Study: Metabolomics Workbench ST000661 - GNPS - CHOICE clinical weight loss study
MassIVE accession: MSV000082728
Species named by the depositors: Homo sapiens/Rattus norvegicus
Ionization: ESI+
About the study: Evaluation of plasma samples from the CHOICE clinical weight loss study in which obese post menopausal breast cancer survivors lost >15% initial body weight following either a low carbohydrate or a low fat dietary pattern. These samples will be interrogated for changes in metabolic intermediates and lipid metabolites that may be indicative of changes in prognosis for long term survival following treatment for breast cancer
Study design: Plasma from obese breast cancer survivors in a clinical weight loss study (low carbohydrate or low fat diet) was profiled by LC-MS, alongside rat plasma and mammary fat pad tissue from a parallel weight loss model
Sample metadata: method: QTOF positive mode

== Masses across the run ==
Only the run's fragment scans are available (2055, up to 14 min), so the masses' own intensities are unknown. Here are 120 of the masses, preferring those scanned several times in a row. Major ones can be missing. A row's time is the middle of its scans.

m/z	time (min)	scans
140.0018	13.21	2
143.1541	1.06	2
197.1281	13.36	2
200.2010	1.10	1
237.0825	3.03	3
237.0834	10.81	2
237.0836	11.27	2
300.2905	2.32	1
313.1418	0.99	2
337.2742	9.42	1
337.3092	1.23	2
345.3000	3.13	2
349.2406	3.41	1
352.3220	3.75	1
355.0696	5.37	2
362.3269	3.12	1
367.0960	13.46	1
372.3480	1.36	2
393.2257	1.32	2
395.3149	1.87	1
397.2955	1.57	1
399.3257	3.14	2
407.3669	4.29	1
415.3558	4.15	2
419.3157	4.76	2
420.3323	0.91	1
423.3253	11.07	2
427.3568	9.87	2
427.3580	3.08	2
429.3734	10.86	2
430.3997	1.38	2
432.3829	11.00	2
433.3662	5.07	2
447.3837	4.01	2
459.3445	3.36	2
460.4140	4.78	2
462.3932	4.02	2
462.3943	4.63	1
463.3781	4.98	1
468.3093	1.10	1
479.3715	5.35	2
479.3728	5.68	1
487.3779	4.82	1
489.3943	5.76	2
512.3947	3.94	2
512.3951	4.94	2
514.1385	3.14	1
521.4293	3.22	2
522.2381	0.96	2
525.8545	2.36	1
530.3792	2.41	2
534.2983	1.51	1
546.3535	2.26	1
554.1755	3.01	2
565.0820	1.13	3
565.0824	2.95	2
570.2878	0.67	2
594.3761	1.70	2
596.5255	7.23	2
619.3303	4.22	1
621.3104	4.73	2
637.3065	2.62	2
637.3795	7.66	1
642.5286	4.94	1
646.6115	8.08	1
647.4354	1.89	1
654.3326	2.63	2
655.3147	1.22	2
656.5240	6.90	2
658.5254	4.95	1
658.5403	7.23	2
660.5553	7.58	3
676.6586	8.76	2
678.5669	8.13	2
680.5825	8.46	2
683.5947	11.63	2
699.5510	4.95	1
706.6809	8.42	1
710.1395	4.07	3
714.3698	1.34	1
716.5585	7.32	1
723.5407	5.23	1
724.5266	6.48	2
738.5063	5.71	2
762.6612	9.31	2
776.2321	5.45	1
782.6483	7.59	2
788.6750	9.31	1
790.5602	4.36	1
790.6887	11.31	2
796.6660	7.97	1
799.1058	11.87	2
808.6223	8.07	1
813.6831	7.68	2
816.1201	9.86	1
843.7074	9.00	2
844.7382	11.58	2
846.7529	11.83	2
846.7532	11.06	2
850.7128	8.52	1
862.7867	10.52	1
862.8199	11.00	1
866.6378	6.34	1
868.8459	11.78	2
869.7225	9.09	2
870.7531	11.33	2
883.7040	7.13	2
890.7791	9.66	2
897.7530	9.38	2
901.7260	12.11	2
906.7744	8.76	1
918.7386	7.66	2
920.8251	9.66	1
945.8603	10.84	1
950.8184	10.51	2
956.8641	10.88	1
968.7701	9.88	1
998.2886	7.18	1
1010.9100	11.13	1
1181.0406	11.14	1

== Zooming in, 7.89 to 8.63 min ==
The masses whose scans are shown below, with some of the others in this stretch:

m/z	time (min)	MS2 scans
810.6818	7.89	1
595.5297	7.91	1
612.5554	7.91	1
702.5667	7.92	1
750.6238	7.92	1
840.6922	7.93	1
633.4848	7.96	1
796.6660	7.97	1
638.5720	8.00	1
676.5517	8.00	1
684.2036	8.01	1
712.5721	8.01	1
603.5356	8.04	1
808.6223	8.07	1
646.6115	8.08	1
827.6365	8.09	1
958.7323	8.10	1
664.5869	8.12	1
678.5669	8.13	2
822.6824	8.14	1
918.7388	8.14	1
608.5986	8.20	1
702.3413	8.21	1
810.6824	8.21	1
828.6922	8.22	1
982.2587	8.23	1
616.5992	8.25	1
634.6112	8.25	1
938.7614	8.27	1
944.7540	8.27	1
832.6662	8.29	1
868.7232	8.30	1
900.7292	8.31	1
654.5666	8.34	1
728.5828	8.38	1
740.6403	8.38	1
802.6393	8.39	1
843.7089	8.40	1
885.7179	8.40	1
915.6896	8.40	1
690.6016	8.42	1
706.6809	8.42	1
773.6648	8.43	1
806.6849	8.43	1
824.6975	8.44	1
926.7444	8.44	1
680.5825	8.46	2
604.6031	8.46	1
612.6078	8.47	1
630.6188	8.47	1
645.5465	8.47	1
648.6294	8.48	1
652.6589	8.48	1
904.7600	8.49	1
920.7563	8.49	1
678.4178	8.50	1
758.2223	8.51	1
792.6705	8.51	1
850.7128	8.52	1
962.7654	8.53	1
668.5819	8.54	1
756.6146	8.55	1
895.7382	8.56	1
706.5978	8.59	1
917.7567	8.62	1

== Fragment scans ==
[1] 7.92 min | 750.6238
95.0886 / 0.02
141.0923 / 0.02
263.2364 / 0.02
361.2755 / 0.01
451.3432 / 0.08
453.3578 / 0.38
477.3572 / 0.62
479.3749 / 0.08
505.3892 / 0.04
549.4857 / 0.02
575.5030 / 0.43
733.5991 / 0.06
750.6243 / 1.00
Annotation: Composition C45H84NO7+; not identified further. Class: Glycerolipids.
Annotated peaks:
  451.3432: C27H47O5+
  453.3578: C27H49O5+
  477.3572: C29H49O5+
  479.3749: C29H51O5+
  505.3892: C31H53O5+
  575.5030: C37H67O4+
  733.5991: C45H81O7+ (loss of NH3)
  750.6243: C45H84NO7+ precursor

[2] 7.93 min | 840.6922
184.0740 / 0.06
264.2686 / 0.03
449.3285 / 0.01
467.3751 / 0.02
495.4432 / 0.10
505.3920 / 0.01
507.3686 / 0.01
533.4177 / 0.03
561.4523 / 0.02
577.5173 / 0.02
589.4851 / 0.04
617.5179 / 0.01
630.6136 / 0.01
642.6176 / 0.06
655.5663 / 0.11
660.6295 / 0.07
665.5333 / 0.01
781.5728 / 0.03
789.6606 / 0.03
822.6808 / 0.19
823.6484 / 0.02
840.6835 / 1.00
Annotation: Precursor loses H2O to 822.6808, C6H12O6 to 660.6295.

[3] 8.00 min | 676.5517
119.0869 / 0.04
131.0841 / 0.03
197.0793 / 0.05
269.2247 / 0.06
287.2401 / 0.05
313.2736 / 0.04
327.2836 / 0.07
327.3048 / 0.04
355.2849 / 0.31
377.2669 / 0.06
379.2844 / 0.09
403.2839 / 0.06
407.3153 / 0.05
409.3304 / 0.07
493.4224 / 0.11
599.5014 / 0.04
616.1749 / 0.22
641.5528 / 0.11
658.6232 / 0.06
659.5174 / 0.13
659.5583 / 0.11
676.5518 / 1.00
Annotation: Ion formula probably C41H74NO6+.

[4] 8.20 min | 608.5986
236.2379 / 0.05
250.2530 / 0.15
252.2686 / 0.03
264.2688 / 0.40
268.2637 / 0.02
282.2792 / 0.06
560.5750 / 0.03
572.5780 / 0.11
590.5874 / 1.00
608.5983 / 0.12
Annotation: [M+H]+ of Cer 39:1;O2, C39H77NO3 (rule-based lipid annotation). Only the total of carbons and double bonds is known.
Annotated peaks:
  236.2379: C16H30N+
  250.2530: C17H32N+
  264.2688: C18H34N+
  282.2792: C18H36NO+
  572.5780: C39H74NO+ (loss of 2 H2O)
  590.5874: C39H76NO2+ (loss of H2O)
  608.5983: C39H78NO3+ precursor

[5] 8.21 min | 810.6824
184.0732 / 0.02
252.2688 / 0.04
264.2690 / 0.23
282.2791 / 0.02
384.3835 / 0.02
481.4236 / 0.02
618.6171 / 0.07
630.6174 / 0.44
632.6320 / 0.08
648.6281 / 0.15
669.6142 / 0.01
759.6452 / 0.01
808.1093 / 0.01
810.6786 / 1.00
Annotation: HexCer 18:1;O2/24:1, C48H91NO8, [M+H]+; hexosylceramide by its class-specific fragments. Double-bond positions are not determined.
Annotated peaks:
  252.2688: C17H34N+
  264.2690: C18H34N+
  282.2791: C18H36NO+
  384.3835: C24H50NO2+
  481.4236: C30H57O4+
  618.6171: C41H80NO2+
  630.6174: C42H80NO2+
  632.6320: C42H82NO2+
  648.6281: C42H82NO3+
  810.6786: C48H92NO8+ precursor

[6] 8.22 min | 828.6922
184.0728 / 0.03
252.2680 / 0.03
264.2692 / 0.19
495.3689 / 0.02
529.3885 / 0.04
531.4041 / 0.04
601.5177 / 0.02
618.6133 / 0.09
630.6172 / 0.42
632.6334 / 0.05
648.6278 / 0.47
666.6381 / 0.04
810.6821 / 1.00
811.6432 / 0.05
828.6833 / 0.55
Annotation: C48H93NO9, [M+H]+: HexCer 42:1;O3 or an isomer (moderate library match).
Annotated peaks:
  252.2680: C17H34N+
  264.2692: C18H34N+
  630.6172: C42H80NO2+
  632.6334: C42H82NO2+
  648.6278: C42H82NO3+
  810.6821: C48H92NO8+ (loss of H2O)

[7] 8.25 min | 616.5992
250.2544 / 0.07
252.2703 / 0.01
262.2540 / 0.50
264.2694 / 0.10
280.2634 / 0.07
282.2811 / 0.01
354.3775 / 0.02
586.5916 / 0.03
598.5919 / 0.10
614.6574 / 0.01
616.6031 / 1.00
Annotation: Ion C41H78NO2+, likely [M+H-H2O]+ of C41H79NO3; structure open.
Annotated peaks:
  250.2544: C17H32N+
  262.2540: C18H32N+
  264.2694: C18H34N+
  280.2634: C18H34NO+
  586.5916: C40H76NO+ (loss of CH2O)
  598.5919: C41H76NO+ (loss of H2O)
  616.6031: C41H78NO2+ precursor

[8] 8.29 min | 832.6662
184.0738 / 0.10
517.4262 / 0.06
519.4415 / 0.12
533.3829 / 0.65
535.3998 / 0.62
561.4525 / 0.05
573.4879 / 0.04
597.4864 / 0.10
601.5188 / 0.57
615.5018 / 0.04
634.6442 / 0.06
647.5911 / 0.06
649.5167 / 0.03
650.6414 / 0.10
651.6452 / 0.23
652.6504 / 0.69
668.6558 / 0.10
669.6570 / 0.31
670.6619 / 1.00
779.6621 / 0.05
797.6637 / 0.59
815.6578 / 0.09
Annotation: Appears at about the same time as scan 5, and the two masses fit one molecule, C48H91NO8, as [M+H]+ there and [M+Na]+ here. A weak lead: HexCer 42:2;O2, C48H91NO8, [M+Na]+. This ion alone may not settle the call.
Annotated peaks:
  533.3829: C30H54NaO6+
  597.4864: C37H66NaO4+
  668.6558: C42H86NO4+

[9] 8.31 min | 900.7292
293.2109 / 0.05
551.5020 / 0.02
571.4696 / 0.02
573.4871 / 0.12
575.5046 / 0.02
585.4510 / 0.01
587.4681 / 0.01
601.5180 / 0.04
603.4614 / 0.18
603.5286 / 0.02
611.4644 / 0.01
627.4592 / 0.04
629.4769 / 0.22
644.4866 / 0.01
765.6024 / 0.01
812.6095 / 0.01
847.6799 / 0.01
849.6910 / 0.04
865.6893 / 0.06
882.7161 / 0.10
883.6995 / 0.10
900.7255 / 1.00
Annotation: Composition C55H98NO8+; not identified further.
Annotated peaks:
  293.2109: C18H29O3+
  551.5020: C35H67O4+
  573.4871: C37H65O4+
  575.5046: C37H67O4+
  585.4510: C37H61O5+
  587.4681: C37H63O5+
  601.5180: C39H69O4+
  603.4614: C37H63O6+
  629.4769: C39H65O6+
  847.6799: C55H91O6+ (loss of 2 H2O + NH3)
  865.6893: C55H93O7+ (loss of H2O + NH3)
  882.7161: C55H96NO7+ (loss of H2O)
  883.6995: C55H95O8+ (loss of NH3)
  900.7255: C55H98NO8+ precursor

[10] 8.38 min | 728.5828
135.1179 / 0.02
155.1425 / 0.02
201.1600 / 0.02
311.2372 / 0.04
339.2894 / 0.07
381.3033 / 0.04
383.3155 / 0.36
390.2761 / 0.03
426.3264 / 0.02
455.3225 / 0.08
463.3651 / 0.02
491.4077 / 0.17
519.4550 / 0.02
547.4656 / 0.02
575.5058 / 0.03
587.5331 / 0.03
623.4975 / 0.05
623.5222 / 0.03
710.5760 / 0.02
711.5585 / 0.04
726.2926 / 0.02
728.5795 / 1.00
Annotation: Ion C45H78NO6+, likely [M+NH4]+ of C45H74O6; structure open. This scan alone may not settle the call.
Annotated peaks:
  135.1179: C10H15+
  155.1425: C10H19O+
  311.2372: C22H31O+
  339.2894: C21H39O3+
  381.3033: C26H39NO+•
  383.3155: C23H43O4+
  519.4550: C37H59O+
  575.5058: C37H67O4+
  710.5760: C45H76NO5+ (loss of H2O)
  711.5585: C45H75O6+ (loss of NH3)
  728.5795: C45H78NO6+ precursor

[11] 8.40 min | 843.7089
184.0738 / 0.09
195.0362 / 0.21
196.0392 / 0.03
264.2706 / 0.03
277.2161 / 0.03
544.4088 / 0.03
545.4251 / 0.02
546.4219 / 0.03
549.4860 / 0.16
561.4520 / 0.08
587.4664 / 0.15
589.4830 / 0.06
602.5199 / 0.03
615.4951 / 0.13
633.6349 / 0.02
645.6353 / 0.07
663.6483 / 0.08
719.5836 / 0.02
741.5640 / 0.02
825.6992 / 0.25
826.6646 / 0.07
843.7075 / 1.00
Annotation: Precursor loses H2O to 825.6992, C6H12O6 to 663.6483.

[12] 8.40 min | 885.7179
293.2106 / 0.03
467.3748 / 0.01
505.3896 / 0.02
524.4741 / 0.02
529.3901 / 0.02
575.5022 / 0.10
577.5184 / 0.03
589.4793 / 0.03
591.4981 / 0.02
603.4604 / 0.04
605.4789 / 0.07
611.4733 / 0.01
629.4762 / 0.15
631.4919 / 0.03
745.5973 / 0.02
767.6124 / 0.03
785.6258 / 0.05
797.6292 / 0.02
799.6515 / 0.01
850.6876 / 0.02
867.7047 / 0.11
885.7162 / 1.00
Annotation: Ion formula probably C55H97O8+.
Annotated peaks:
  293.2106: C18H29O3+
  467.3748: C28H51O5+
  505.3896: C31H53O5+
  529.3901: C33H53O5+
  575.5022: C37H67O4+
  577.5184: C37H69O4+
  591.4981: C37H67O5+
  603.4604: C37H63O6+
  605.4789: C37H65O6+
  629.4762: C39H65O6+
  631.4919: C39H67O6+
  745.5973: C46H81O7+
  797.6292: C50H85O7+ (loss of C5H12O)
  867.7047: C55H95O7+ (loss of H2O)
  885.7162: C55H97O8+ precursor

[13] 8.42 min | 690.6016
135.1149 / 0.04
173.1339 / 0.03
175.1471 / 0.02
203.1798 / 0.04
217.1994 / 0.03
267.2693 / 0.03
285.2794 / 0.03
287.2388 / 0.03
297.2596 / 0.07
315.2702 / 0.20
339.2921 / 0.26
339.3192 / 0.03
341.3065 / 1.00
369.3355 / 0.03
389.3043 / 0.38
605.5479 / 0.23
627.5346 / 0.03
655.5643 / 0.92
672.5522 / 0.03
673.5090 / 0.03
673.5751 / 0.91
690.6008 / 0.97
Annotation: Composition C43H80NO5+; not identified further. Class: Glycerolipids.
Annotated peaks:
  203.1798: C15H23+
  297.2596: C22H33+
  315.2702: C22H35O+
  339.2921: C24H37N+•
  341.3065: C21H41O3+
  389.3043: C25H41O3+
  655.5643: C43H75O4+ (loss of H2O + NH3)
  673.5751: C43H77O5+ (loss of NH3)
  690.6008: C43H80NO5+ precursor

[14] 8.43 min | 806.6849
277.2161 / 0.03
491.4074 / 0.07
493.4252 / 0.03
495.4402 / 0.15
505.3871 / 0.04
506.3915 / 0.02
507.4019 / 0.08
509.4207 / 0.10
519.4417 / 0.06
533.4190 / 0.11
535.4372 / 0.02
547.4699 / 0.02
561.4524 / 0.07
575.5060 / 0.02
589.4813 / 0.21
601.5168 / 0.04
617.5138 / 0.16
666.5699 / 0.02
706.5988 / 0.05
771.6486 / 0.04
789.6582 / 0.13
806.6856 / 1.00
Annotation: Ion formula probably C49H92NO7+. This scan alone may not settle the call.
Annotated peaks:
  277.2161: C18H29O2+
  493.4252: C31H57O4+
  495.4402: C31H59O4+
  505.3871: C31H53O5+
  509.4207: C31H57O5+
  519.4417: C33H59O4+
  533.4190: C33H57O5+
  535.4372: C33H59O5+
  561.4524: C35H61O5+
  575.5060: C37H67O4+
  589.4813: C37H65O5+
  617.5138: C39H69O5+
  666.5699: C40H76NO6+
  706.5988: C43H80NO6+
  771.6486: C49H87O6+ (loss of H2O + NH3)
  789.6582: C49H89O7+ (loss of NH3)
  806.6856: C49H92NO7+ precursor

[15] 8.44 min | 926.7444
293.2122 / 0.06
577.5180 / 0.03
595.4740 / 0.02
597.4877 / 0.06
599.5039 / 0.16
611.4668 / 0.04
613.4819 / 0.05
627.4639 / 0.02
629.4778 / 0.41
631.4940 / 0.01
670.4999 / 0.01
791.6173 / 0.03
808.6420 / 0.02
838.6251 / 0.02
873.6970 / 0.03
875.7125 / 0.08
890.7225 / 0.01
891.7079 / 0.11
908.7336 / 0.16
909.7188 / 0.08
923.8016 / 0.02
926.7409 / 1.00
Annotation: Composition C57H100NO8+; not identified further. Class: Glycerolipids.
Annotated peaks:
  293.2122: C18H29O3+
  577.5180: C37H69O4+
  595.4740: C39H63O4+
  597.4877: C39H65O4+
  599.5039: C39H67O4+
  611.4668: C39H63O5+
  613.4819: C39H65O5+
  627.4639: C39H63O6+
  629.4778: C39H65O6+
  873.6970: C57H93O6+ (loss of 2 H2O + NH3)
  891.7079: C57H95O7+ (loss of H2O + NH3)
  908.7336: C57H98NO7+ (loss of H2O)
  909.7188: C57H97O8+ (loss of NH3)
  926.7409: C57H100NO8+ precursor

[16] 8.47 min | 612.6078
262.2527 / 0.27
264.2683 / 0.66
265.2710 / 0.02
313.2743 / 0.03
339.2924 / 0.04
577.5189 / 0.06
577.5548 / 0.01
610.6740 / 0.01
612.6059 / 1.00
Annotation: Candidate ion formulas, none certain: C42H78NO+ 0.74. Assuming C42H78NO+: assigned ions: 264.2683 C18H34N+, 262.2527 C18H32N+.

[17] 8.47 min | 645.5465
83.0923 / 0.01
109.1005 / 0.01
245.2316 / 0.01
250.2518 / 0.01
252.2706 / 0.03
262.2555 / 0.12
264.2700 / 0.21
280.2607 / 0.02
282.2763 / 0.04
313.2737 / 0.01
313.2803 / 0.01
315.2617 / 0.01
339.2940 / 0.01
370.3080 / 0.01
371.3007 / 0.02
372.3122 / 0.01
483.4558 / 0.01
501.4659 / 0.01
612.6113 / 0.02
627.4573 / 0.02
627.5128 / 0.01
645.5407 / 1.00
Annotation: Ion formula probably C39H74NaO5+. This ion alone may not settle the call.

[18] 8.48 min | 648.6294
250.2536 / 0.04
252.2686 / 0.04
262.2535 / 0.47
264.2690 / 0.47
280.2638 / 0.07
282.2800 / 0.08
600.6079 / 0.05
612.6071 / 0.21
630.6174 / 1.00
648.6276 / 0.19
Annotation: Lipid: Cer 42:2;O2 (C42H81NO3, [M+H]+).
Annotated peaks:
  250.2536: C17H32N+
  252.2686: C17H34N+
  262.2535: C18H32N+
  264.2690: C18H34N+
  280.2638: C18H34NO+
  282.2800: C18H36NO+
  600.6079: C41H78NO+ (loss of CH4O2)
  612.6071: C42H78NO+ (loss of 2 H2O)
  630.6174: C42H80NO2+ (loss of H2O)
  648.6276: C42H82NO3+ precursor

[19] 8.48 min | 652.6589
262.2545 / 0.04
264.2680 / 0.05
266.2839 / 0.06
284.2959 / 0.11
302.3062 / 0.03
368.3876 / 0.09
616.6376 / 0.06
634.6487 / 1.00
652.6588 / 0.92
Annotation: Ion C42H86NO3+, likely [M+H]+ of C42H85NO3; structure open. Class: Sphingolipids.
Annotated peaks:
  264.2680: C18H34N+
  266.2839: C18H36N+
  284.2959: C18H38NO+
  368.3876: C24H50NO+
  616.6376: C42H82NO+ (loss of 2 H2O)
  634.6487: C42H84NO2+ (loss of H2O)
  652.6588: C42H86NO3+ precursor

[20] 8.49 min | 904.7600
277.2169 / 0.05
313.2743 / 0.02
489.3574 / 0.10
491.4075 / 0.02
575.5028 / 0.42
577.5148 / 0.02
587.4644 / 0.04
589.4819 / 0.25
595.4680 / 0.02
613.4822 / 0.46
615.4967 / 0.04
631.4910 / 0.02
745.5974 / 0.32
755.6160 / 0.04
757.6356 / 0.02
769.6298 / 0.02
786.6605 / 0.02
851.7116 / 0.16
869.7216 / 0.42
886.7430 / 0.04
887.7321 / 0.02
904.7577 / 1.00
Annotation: Composition C55H102NO8+; not identified further.
Annotated peaks:
  277.2169: C18H29O2+
  489.3574: C30H49O5+
  575.5028: C37H67O4+
  589.4819: C37H65O5+
  615.4967: C39H67O5+
  745.5974: C46H81O7+
  757.6356: C48H85O6+
  851.7116: C55H95O6+ (loss of 2 H2O + NH3)
  869.7216: C55H97O7+ (loss of H2O + NH3)
  887.7321: C55H99O8+ (loss of NH3)
  904.7577: C55H102NO8+ precursor

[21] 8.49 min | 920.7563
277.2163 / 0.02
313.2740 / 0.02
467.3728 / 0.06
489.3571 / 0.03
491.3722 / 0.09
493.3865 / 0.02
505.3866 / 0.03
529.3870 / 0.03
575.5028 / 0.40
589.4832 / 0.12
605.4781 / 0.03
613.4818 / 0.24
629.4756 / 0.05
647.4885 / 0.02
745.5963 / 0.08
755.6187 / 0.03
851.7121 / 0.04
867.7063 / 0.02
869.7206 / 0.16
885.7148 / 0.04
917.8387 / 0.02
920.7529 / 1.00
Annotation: Ion formula probably C55H102NO9+.
Annotated peaks:
  277.2163: C18H29O2+
  313.2740: C19H37O3+
  467.3728: C28H51O5+
  489.3571: C30H49O5+
  491.3722: C30H51O5+
  493.3865: C37H49+
  505.3866: C38H49+
  575.5028: C37H67O4+
  589.4832: C37H65O5+
  605.4781: C37H65O6+
  647.4885: C39H67O7+
  745.5963: C46H81O7+
  867.7063: C55H95O7+ (loss of 2 H2O + NH3)
  885.7148: C55H97O8+ (loss of H2O + NH3)
  920.7529: C55H102NO9+ precursor

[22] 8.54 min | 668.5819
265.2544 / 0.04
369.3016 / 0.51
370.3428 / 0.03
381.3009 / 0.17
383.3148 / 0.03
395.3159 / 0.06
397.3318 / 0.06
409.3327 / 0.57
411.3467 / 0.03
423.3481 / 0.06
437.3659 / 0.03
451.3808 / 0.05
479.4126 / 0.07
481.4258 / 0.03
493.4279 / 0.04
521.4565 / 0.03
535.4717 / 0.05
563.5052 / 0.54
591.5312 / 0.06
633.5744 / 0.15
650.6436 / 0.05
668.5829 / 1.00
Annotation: triacylglycerol; TG 37:1; C40H74O6; [M+NH4]+.
Annotated peaks:
  265.2544: C18H33O+
  369.3016: C22H41O4+
  381.3009: C23H41O4+
  383.3148: C23H43O4+
  395.3159: C24H43O4+
  397.3318: C24H45O4+
  409.3327: C25H45O4+
  411.3467: C25H47O4+
  423.3481: C26H47O4+
  451.3808: C28H51O4+
  479.4126: C30H55O4+
  481.4258: C30H57O4+
  493.4279: C31H57O4+
  521.4565: C33H61O4+
  535.4717: C34H63O4+
  563.5052: C36H67O4+
  668.5829: C40H78NO6+ precursor

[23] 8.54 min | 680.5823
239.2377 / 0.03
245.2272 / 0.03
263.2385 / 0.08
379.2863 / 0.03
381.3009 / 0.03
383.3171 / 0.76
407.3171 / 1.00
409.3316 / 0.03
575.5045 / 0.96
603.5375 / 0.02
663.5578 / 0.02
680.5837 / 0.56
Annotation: Ion C41H78NO6+, likely [M+NH4]+ of C41H74O6; structure open.
Annotated peaks:
  263.2385: C18H31O+
  383.3171: C23H43O4+
  407.3171: C25H43O4+
  575.5045: C37H67O4+
  680.5837: C41H78NO6+ precursor

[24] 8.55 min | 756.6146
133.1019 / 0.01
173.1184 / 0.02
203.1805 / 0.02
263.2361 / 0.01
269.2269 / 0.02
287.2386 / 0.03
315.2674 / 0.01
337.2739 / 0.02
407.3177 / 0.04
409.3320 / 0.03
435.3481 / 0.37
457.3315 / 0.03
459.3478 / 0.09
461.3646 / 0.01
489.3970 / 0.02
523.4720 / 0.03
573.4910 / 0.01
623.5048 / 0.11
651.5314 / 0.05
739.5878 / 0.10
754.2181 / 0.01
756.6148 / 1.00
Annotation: Level 3: TG 44:6 | C47H78O6 | [M+NH4]+.
Annotated peaks:
  173.1184: C9H17O3+
  203.1805: C15H23+
  269.2269: C20H29+
  287.2386: C20H31O+
  337.2739: C21H37O3+
  407.3177: C25H43O4+
  409.3320: C25H45O4+
  435.3481: C27H47O4+
  457.3315: C29H45O4+
  459.3478: C29H47O4+
  489.3970: C31H53O4+
  523.4720: C33H63O4+
  623.5048: C41H67O4+
  739.5878: C47H79O6+ (loss of NH3)
  756.6148: C47H82NO6+ precursor

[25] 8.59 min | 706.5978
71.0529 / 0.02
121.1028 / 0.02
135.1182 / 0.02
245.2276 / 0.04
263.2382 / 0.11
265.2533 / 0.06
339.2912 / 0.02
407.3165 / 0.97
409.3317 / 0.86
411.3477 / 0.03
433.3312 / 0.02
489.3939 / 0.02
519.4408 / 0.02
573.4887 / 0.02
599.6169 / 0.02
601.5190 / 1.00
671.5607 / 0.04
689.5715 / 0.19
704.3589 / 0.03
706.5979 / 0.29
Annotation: Lipid: TG 40:3 (C43H76O6, [M+NH4]+). Sum composition; the individual chains are not resolved.
Annotated peaks:
  263.2382: C18H31O+
  265.2533: C18H33O+
  407.3165: C25H43O4+
  409.3317: C25H45O4+
  601.5190: C39H69O4+
  689.5715: C43H77O6+ (loss of NH3)
  706.5979: C43H80NO6+ precursor

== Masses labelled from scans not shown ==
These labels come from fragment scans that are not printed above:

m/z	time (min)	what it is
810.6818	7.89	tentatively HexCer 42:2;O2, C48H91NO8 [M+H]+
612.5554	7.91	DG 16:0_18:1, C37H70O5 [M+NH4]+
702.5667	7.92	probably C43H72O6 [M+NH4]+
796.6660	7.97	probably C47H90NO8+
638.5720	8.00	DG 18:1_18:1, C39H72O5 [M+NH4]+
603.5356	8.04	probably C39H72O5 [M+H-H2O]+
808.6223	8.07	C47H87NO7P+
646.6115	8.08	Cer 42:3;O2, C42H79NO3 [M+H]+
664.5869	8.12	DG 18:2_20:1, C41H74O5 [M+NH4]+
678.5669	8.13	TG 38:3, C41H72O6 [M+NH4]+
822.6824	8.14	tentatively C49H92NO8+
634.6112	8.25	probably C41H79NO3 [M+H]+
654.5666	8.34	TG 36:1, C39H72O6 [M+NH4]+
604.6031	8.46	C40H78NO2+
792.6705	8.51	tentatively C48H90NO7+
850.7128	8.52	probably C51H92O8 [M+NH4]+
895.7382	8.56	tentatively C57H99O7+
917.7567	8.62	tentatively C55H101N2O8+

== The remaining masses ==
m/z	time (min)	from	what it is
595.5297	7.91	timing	probably [M+H]+ of the molecule that gives 612.5554 (DG 16:0_18:1)
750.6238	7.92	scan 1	C45H84NO7+
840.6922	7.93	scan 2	unassigned
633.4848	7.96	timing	probably [M+K]+ of the molecule that gives 612.5554 (DG 16:0_18:1)
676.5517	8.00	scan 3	tentatively C41H74NO6+
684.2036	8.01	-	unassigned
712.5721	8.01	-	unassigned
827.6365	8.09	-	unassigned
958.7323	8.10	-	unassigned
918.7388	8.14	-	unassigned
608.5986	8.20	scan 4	Cer 39:1;O2, C39H77NO3 [M+H]+
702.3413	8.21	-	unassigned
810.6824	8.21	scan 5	HexCer 18:1;O2/24:1, C48H91NO8 [M+H]+
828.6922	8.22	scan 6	tentatively HexCer 42:1;O3 or an isomer, C48H93NO9 [M+H]+
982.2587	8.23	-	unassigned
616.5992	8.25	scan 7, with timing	probably [M+H-H2O]+ of the molecule that gives 634.6112 (C41H79NO3)
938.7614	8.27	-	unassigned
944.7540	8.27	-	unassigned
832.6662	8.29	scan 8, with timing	probably [M+Na]+ of the molecule that gives 810.6824 (HexCer 18:1;O2/24:1)
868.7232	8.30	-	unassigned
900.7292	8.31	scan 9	C55H98NO8+
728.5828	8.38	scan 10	probably C45H74O6 [M+NH4]+
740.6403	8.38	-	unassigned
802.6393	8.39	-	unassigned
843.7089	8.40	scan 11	unassigned
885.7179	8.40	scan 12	tentatively C55H97O8+
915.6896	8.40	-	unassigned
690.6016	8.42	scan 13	C43H80NO5+
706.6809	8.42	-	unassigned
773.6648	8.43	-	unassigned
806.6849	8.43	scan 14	tentatively C49H92NO7+
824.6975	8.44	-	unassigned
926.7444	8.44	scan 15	C57H100NO8+
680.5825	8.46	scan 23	probably C41H74O6 [M+NH4]+
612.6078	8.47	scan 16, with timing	probably [M+H-2H2O]+ of the molecule that gives 648.6294 (Cer 42:2;O2)
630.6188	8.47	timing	probably [M+H-H2O]+ of the molecule that gives 648.6294 (Cer 42:2;O2)
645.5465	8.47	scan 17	tentatively C39H74NaO5+
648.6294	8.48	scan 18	Cer 42:2;O2, C42H81NO3 [M+H]+
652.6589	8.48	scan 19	probably C42H85NO3 [M+H]+
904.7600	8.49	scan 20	C55H102NO8+
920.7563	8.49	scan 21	tentatively C55H102NO9+
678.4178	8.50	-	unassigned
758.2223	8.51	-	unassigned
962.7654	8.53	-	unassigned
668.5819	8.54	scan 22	TG 37:1, C40H74O6 [M+NH4]+
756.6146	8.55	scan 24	TG 44:6, C47H78O6 [M+NH4]+
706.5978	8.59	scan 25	TG 40:3, C43H76O6 [M+NH4]+

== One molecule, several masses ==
- At 7.91 min, 3 masses probably come from one molecule, DG 16:0_18:1 (C37H70O5): 612.5554 [M+NH4]+, 595.5297 [M+H]+ and 633.4848 [M+K]+.
- At 8.21 min, 2 masses probably come from one molecule, HexCer 18:1;O2/24:1 (C48H91NO8): 810.6824 [M+H]+ and 832.6662 [M+Na]+.
- At 8.25 min, 2 masses probably come from one molecule, C41H79NO3: 634.6112 [M+H]+ and 616.5992 [M+H-H2O]+.
- At 8.48 min, 3 masses probably come from one molecule, Cer 42:2;O2 (C42H81NO3): 648.6294 [M+H]+, 630.6188 [M+H-H2O]+ and 612.6078 [M+H-2H2O]+.